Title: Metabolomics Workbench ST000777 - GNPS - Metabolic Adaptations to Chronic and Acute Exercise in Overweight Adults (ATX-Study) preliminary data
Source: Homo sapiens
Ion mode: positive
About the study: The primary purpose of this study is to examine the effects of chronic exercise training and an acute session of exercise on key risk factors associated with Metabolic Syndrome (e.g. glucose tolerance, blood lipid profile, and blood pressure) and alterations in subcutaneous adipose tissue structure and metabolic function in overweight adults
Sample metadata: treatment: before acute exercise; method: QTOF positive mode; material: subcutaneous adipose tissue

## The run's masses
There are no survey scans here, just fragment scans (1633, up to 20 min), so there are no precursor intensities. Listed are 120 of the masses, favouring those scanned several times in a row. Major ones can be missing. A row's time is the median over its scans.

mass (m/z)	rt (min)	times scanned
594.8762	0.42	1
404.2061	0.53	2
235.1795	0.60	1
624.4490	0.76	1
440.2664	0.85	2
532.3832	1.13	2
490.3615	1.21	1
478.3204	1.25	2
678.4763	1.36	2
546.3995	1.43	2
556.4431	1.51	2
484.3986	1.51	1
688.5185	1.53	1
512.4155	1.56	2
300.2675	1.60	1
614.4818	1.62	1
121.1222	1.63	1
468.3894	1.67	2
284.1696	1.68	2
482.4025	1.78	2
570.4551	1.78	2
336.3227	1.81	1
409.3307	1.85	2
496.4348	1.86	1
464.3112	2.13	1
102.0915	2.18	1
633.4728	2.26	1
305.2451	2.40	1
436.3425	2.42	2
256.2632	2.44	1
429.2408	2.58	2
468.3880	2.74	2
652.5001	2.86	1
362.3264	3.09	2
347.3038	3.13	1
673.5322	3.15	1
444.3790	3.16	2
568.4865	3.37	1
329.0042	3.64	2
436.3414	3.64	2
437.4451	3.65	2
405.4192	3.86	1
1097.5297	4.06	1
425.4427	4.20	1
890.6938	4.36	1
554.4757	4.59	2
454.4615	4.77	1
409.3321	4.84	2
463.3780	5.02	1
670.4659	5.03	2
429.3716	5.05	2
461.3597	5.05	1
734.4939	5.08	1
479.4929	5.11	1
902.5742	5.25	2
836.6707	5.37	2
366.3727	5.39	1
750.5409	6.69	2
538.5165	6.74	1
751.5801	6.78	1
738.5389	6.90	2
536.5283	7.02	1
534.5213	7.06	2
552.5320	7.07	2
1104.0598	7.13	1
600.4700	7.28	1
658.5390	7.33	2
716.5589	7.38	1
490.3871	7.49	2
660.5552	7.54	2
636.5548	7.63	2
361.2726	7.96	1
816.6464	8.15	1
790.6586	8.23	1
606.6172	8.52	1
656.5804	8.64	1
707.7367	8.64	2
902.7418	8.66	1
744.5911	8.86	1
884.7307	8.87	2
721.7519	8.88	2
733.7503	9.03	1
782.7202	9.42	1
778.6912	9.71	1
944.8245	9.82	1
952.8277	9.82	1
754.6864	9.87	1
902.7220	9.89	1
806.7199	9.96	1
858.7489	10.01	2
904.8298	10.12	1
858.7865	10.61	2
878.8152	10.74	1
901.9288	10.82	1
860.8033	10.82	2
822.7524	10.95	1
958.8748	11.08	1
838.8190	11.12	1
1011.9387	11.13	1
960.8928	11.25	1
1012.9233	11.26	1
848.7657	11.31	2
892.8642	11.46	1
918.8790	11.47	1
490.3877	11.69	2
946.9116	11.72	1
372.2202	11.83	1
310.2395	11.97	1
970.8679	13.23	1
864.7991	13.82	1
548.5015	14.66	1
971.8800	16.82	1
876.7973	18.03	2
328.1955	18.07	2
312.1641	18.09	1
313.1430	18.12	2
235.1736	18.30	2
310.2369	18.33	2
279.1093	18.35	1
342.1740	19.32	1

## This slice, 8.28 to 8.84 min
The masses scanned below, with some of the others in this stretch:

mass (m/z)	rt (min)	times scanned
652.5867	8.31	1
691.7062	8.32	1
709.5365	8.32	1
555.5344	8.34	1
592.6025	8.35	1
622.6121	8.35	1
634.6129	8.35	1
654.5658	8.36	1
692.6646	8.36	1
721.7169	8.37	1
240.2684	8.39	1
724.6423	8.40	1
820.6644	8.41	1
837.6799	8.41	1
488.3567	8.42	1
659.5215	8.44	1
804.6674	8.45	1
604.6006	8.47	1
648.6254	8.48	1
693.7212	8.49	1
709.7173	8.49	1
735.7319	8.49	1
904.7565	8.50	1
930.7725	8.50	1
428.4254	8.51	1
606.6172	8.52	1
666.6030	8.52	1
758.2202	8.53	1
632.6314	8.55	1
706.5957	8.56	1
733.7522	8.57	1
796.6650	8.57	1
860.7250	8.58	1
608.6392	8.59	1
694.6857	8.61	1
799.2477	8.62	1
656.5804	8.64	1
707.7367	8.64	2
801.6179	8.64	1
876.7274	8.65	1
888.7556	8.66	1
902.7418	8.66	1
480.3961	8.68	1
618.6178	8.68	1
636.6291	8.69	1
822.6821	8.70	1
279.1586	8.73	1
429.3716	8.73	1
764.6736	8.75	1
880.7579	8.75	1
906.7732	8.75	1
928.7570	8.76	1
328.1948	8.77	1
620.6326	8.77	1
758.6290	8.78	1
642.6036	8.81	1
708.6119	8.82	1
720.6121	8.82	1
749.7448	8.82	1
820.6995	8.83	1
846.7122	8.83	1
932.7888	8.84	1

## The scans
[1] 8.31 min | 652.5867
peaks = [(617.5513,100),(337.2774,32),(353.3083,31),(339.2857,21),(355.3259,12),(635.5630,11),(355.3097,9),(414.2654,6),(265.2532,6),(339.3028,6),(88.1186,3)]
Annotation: Composition C40H78NO5+; not identified further. Likely class: Glycerolipids.
Assigned peaks: 265.2532 = C18H33O+; 337.2774 = C24H35N+•; 339.3028 = C25H39+; 353.3083 = C25H39N+•; 617.5513 = C40H73O4+ (H2O + NH3 lost); 635.5630 = C40H75O5+ (NH3 lost)

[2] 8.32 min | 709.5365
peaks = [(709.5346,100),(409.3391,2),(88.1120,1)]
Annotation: Composition C43H74NaO6+; not identified further. Another ion of the same compound would help confirm this.

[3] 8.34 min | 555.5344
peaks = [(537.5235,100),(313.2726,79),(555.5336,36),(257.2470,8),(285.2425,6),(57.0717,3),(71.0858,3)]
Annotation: Composition C35H71O4+; not identified further. Likely class: Glycerolipids.
Assigned peaks: 257.2470 = C16H33O2+; 285.2425 = C17H33O3+; 313.2726 = C19H37O3+; 537.5235 = C35H69O3+ (H2O lost); 555.5336 = C35H71O4+ precursor

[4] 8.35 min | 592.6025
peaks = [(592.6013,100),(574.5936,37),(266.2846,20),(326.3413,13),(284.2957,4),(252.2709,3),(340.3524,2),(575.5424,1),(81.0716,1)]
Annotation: Composition C39H78NO2+; not identified further. Likely class: Sphingolipids.
Assigned peaks: 266.2846 = C18H36N+; 284.2957 = C18H38NO+; 326.3413 = C21H44NO+; 574.5936 = C39H76NO+ (H2O lost); 592.6013 = C39H78NO2+ precursor

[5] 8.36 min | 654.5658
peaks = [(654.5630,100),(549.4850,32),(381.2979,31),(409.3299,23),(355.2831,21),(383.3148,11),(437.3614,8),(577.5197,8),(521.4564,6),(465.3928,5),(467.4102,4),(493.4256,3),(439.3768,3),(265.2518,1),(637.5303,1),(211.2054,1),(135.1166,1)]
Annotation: Level 3: TG 36:1 | C39H72O6 | [M+NH4]+. Sum composition; the individual chains are not resolved.
Assigned peaks: 265.2518 = C18H33O+; 355.2831 = C21H39O4+; 381.2979 = C23H41O4+; 383.3148 = C23H43O4+; 409.3299 = C25H45O4+; 437.3614 = C27H49O4+; 439.3768 = C27H51O4+; 465.3928 = C29H53O4+; 467.4102 = C29H55O4+; 493.4256 = C31H57O4+; 521.4564 = C33H61O4+; 549.4850 = C35H65O4+; 577.5197 = C37H69O4+ (C2H7NO2 lost); 654.5630 = C39H76NO6+ precursor

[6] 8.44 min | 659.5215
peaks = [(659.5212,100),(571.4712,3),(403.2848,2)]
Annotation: Elutes with scan 5, and the two masses fit one molecule, C39H72O6, as [M+NH4]+ there and [M+Na]+ here. So this ion is probably C39H72NaO6+.

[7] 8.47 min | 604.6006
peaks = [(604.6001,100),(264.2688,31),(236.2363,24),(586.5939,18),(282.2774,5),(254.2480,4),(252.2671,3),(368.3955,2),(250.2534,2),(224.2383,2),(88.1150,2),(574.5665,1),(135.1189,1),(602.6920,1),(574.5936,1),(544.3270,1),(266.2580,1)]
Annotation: Composition C40H78NO2+; not identified further. Likely class: Sphingolipids.
Assigned peaks: 224.2383 = C15H30N+; 236.2363 = C16H30N+; 250.2534 = C17H32N+; 252.2671 = C17H34N+; 254.2480 = C16H32NO+; 264.2688 = C18H34N+; 282.2774 = C18H36NO+; 586.5939 = C40H76NO+ (H2O lost); 604.6001 = C40H78NO2+ precursor

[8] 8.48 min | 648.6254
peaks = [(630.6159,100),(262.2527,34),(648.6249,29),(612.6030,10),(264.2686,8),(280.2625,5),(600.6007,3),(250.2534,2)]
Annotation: Composition C42H82NO3+; not identified further. Likely class: Sphingolipids.
Assigned peaks: 262.2527 = C18H32N+; 264.2686 = C18H34N+; 280.2625 = C18H34NO+; 630.6159 = C42H80NO2+ (H2O lost); 648.6249 = C42H82NO3+ precursor

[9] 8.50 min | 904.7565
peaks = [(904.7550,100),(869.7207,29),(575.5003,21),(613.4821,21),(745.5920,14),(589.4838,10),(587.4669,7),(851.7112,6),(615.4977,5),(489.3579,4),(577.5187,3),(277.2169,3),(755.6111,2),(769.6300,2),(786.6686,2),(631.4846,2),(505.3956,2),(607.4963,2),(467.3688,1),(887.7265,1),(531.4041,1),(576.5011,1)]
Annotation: C55H102NO8+; most likely C55H98O8 as [M+NH4]+. No structure assigned. Likely class: Glycerolipids.
Assigned peaks: 277.2169 = C18H29O2+; 467.3688 = C35H47+; 489.3579 = C30H49O5+; 531.4041 = C33H55O5+; 575.5003 = C37H67O4+; 577.5187 = C37H69O4+; 587.4669 = C37H63O5+; 589.4838 = C37H65O5+; 607.4963 = C37H67O6+; 615.4977 = C39H67O5+; 851.7112 = C55H95O6+ (2 H2O + NH3 lost); 869.7207 = C55H97O7+ (H2O + NH3 lost); 904.7550 = C55H102NO8+ precursor

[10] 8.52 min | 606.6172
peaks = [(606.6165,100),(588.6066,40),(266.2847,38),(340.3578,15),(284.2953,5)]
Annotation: Composition C40H80NO2+; not identified further. Likely class: Sphingolipids.
Structure candidates for C40H79NO2 [M+H]+, most likely first: N-[(E,2S,3R)-3-hydroxyoctadec-4-en-2-yl]docosanamide, CCCCCCCCCCCCCC=CC(O)C(C)NC(=O)CCCCCCCCCCCCCCCCCCCCC (0.43); CCCCCCCCCCCCCC=CC(O)CCNC(=O)CCCCCCCCCCCCCCCCCCCCC (in silico) (0.03); CCCCCCCCCCCCCC=CCC(CO)NC(=O)CCCCCCCCCCCCCCCCCCCCC (in silico) (0.03); something else (0.51)
Assigned peaks: 266.2847 = C18H36N+; 284.2953 = C18H38NO+; 340.3578 = C22H46NO+; 588.6066 = C40H78NO+ (H2O lost); 606.6165 = C40H80NO2+ precursor

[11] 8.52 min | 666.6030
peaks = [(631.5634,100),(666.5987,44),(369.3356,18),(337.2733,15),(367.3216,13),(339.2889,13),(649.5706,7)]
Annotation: C41H80NO5+; most likely C41H76O5 as [M+NH4]+. No structure assigned. Likely class: Glycerolipids.
Assigned peaks: 337.2733 = C21H37O3+; 339.2889 = C21H39O3+; 367.3216 = C23H43O3+; 369.3356 = C23H45O3+; 631.5634 = C41H75O4+ (H2O + NH3 lost); 666.5987 = C41H80NO5+ precursor

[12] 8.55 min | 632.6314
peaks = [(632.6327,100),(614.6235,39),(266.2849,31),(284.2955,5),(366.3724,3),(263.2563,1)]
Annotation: Composition C42H82NO2+; not identified further.
Assigned peaks: 266.2849 = C18H36N+; 284.2955 = C18H38NO+; 366.3724 = C24H48NO+; 614.6235 = C42H80NO+ (H2O lost); 632.6327 = C42H82NO2+ precursor

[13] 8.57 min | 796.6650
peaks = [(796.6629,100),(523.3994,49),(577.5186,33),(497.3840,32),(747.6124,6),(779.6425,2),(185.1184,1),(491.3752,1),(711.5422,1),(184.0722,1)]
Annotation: C47H90NO8+; most likely C47H86O8 as [M+NH4]+. No structure assigned. Likely class: Glycerolipids.
Structure candidates for C47H86O8 [M+NH4]+, most likely first: CCCCCCCCC=CCCCCCCCC(=O)OCC(COC(=O)CCCCCCCCCCCCCCC)OC(=O)CCCCCCCC(=O)OC (in silico) (0.10); CCCCCCCCC=CCCCCCCCC(=O)OC(COC(=O)CCCCCCCCCCCCCCC)COC(=O)CCCCCCCC(=O)OC (in silico) (0.08); something else (0.82)
Assigned peaks: 497.3840 = C29H53O6+; 523.3994 = C31H55O6+; 577.5186 = C37H69O4+; 747.6124 = C46H83O7+; 779.6425 = C47H87O8+ (NH3 lost); 796.6629 = C47H90NO8+ precursor

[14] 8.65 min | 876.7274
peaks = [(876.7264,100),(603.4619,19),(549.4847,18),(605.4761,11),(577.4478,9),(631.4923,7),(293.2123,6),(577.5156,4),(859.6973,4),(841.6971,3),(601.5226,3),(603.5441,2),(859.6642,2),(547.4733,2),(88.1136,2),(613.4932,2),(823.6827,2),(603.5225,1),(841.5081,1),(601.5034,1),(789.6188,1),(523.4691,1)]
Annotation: Composition C53H98NO8+; not identified further. Likely class: Glycerolipids.
Assigned peaks: 293.2123 = C18H29O3+; 523.4691 = C33H63O4+; 547.4733 = C35H63O4+; 549.4847 = C35H65O4+; 577.4478 = C35H61O6+; 577.5156 = C37H69O4+; 601.5034 = C35H69O7+; 601.5226 = C39H69O4+; 603.4619 = C37H63O6+; 605.4761 = C37H65O6+; 631.4923 = C39H67O6+; 823.6827 = C53H91O6+ (2 H2O + NH3 lost); 841.6971 = C53H93O7+ (H2O + NH3 lost); 859.6973 = C53H95O8+ (NH3 lost); 876.7264 = C53H98NO8+ precursor

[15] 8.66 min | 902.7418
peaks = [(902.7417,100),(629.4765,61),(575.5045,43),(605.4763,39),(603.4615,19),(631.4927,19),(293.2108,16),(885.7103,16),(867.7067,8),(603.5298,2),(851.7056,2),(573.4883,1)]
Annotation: Composition C55H100NO8+; not identified further. Likely class: Glycerolipids.
Assigned peaks: 293.2108 = C18H29O3+; 575.5045 = C37H67O4+; 603.4615 = C37H63O6+; 605.4763 = C37H65O6+; 629.4765 = C39H65O6+; 631.4927 = C39H67O6+; 867.7067 = C55H95O7+ (H2O + NH3 lost); 902.7417 = C55H100NO8+ precursor

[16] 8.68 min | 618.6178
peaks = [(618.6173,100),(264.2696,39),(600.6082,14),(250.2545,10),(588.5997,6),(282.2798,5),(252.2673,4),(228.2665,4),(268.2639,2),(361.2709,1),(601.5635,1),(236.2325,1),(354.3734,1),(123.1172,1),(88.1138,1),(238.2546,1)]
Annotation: Composition C41H80NO2+; not identified further. Likely class: Sphingolipids.
Assigned peaks: 250.2545 = C17H32N+; 252.2673 = C17H34N+; 264.2696 = C18H34N+; 268.2639 = C17H34NO+; 282.2798 = C18H36NO+; 600.6082 = C41H78NO+ (H2O lost); 618.6173 = C41H80NO2+ precursor

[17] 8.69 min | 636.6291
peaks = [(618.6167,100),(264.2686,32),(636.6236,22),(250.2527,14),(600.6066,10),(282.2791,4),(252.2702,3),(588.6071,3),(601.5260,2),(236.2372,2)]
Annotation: ceramide; Cer 41:1;O2; C41H81NO3; [M+H]+.
Assigned peaks: 250.2527 = C17H32N+; 264.2686 = C18H34N+; 282.2791 = C18H36NO+; 600.6066 = C41H78NO+ (2 H2O lost); 618.6167 = C41H80NO2+ (H2O lost); 636.6236 = C41H82NO3+ precursor

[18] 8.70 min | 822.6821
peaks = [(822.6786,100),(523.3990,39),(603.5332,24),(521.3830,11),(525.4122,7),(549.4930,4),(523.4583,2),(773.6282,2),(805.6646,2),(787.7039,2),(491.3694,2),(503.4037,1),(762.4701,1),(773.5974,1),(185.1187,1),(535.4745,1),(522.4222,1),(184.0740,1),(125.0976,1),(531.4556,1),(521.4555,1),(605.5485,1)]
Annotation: C49H92NO8+; most likely C49H88O8 as [M+NH4]+. No structure assigned. Likely class: Glycerolipids.
Assigned peaks: 521.3830 = C31H53O6+; 523.3990 = C31H55O6+; 525.4122 = C31H57O6+; 603.5332 = C39H71O4+; 773.6282 = C48H85O7+; 822.6786 = C49H92NO8+ precursor

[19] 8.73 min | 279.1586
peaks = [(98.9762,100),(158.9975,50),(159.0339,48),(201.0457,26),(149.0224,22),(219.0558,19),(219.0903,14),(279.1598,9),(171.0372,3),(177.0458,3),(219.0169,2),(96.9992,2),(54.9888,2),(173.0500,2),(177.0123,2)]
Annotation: Likely calcium adduct ion: CaC10H27N2O4+.

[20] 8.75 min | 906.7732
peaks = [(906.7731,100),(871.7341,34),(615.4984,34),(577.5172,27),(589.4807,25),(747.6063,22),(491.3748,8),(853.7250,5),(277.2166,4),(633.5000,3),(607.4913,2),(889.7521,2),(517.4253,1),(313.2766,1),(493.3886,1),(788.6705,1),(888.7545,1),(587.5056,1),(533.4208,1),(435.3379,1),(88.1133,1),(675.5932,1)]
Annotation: Tentative composition C55H104NO8+.
Assigned peaks: 277.2166 = C18H29O2+; 491.3748 = C30H51O5+; 577.5172 = C37H69O4+; 589.4807 = C37H65O5+; 607.4913 = C37H67O6+; 853.7250 = C55H97O6+ (2 H2O + NH3 lost); 871.7341 = C55H99O7+ (H2O + NH3 lost); 889.7521 = C55H101O8+ (NH3 lost); 906.7731 = C55H104NO8+ precursor

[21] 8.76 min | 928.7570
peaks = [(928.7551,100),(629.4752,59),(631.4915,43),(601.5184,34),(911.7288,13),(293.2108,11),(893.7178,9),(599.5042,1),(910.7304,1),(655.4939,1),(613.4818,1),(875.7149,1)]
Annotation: Composition C55H103NNaO8+; not identified further. Another ion of the same compound would help confirm this.
Assigned peaks: 293.2108 = C18H29O3+; 629.4752 = C37H66NaO6+; 911.7288 = C55H100NaO8+ (NH3 lost); 928.7551 = C55H103NNaO8+ precursor

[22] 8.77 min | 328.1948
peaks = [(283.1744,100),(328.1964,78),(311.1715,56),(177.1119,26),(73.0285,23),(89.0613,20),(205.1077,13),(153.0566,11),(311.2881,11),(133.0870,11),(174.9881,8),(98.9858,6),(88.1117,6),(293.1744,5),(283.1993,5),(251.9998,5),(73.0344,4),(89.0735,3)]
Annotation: Tentatively O=COCCOCCOCCOCCOCCOCCO or a related isomer (C13H26O8, [M+NH4]+).
Structure candidates for C13H26O8 [M+NH4]+, most likely first: O=COCCOCCOCCOCCOCCOCCO (0.40); something else (0.60)
Assigned peaks: 73.0285 = C3H5O2+; 177.1119 = C8H17O4+; 283.1744 = C12H27O7+ (CH3NO lost); 311.1715 = C13H27O8+ (NH3 lost); 328.1964 = C13H30NO8+ precursor

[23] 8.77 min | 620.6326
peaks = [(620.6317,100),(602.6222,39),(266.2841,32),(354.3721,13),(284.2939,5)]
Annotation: Composition C41H82NO2+; not identified further. Likely class: Sphingolipids.
Structure candidates for C41H81NO2 [M+H]+, most likely first: CCCCCCCCCCCCCC=CC(O)C(C)NC(=O)CCCCCCCCCCCCCCCCCCCCCC (in silico) (0.21); something else (0.79)
Assigned peaks: 266.2841 = C18H36N+; 284.2939 = C18H38NO+; 354.3721 = C23H48NO+; 602.6222 = C41H80NO+ (H2O lost); 620.6317 = C41H82NO2+ precursor

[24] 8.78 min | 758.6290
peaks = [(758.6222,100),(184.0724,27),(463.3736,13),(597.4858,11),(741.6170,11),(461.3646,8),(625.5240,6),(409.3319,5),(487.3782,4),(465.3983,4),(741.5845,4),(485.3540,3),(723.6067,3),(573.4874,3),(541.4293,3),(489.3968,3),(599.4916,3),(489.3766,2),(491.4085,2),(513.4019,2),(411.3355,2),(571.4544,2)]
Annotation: Level 4: C47H84NO6+.
Assigned peaks: 409.3319 = C25H45O4+; 461.3646 = C29H49O4+; 465.3983 = C32H51NO+•; 487.3782 = C31H51O4+; 489.3968 = C31H53O4+; 491.4085 = C31H55O4+; 573.4874 = C37H65O4+; 597.4858 = C39H65O4+; 758.6222 = C47H84NO6+ precursor

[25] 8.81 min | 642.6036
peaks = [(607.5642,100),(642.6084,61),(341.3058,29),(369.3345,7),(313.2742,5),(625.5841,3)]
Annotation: DG 18:0_18:0, C39H76O5, [M+NH4]+; diacylglycerol by its class-specific fragments.
Assigned peaks: 313.2742 = C19H37O3+; 341.3058 = C21H41O3+; 369.3345 = C23H45O3+; 607.5642 = C39H75O4+ (H2O + NH3 lost); 642.6084 = C39H80NO5+ precursor

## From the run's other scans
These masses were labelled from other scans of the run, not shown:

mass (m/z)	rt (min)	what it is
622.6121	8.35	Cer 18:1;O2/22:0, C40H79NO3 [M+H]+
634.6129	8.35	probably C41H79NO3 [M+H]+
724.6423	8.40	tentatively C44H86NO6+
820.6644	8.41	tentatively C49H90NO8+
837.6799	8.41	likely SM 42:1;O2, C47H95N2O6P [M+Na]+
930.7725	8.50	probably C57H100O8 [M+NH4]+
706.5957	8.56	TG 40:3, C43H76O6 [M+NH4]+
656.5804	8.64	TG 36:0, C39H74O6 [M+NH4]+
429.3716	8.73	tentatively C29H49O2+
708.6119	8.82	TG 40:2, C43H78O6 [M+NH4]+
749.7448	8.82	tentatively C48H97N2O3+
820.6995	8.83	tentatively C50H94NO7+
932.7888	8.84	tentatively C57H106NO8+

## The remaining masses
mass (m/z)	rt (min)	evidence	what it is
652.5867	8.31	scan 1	C40H78NO5+
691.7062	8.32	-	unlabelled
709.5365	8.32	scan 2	probably C43H74NaO6+
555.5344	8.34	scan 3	C35H71O4+
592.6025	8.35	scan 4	C39H78NO2+
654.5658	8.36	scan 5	TG 36:1, C39H72O6 [M+NH4]+
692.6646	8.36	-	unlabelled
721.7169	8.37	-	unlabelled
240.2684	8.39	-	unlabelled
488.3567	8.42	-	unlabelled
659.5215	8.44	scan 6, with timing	probably [M+Na]+ of the molecule that gives 654.5658 (TG 36:1)
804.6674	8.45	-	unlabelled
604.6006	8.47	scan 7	C40H78NO2+
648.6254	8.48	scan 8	C42H82NO3+
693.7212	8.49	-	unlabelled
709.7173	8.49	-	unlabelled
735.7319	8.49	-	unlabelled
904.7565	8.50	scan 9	probably C55H98O8 [M+NH4]+
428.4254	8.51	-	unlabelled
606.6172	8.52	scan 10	C40H80NO2+
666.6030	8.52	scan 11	probably C41H76O5 [M+NH4]+
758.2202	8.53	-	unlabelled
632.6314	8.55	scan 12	C42H82NO2+
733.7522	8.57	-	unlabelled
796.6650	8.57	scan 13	probably C47H86O8 [M+NH4]+
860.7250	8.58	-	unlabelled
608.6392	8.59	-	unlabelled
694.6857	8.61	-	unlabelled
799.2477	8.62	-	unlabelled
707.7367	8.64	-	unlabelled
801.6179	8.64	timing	probably [M+Na]+ of the molecule that gives 796.6650 (C47H86O8)
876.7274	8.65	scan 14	C53H98NO8+
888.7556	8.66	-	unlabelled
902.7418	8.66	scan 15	C55H100NO8+
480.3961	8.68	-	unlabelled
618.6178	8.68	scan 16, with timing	probably [M+H-H2O]+ of the molecule that gives 636.6291 (Cer 41:1;O2)
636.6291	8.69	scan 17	Cer 41:1;O2, C41H81NO3 [M+H]+
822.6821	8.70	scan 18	probably C49H88O8 [M+NH4]+
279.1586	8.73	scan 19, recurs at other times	probably a calcium adduct ion (perhaps background, or a peak's tail)
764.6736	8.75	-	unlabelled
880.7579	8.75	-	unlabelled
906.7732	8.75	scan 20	tentatively C55H104NO8+
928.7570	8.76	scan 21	probably C55H103NNaO8+
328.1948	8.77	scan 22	tentatively O=COCCOCCOCCOCCOCCOCCO or an isomer, C13H26O8 [M+NH4]+, usually a lab contaminant
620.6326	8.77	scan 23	C41H82NO2+
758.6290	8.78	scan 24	C47H84NO6+
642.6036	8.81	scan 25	DG 18:0_18:0, C39H76O5 [M+NH4]+
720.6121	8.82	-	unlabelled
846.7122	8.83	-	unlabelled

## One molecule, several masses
- At 8.36 min, 2 masses probably come from one molecule, TG 36:1 (C39H72O6): 654.5658 [M+NH4]+ and 659.5215 [M+Na]+.
- At 8.57 min, 2 masses probably come from one molecule, C47H86O8: 796.6650 [M+NH4]+ and 801.6179 [M+Na]+.
- At 8.69 min, 2 masses probably come from one molecule, Cer 41:1;O2 (C41H81NO3): 636.6291 [M+H]+ and 618.6178 [M+H-H2O]+.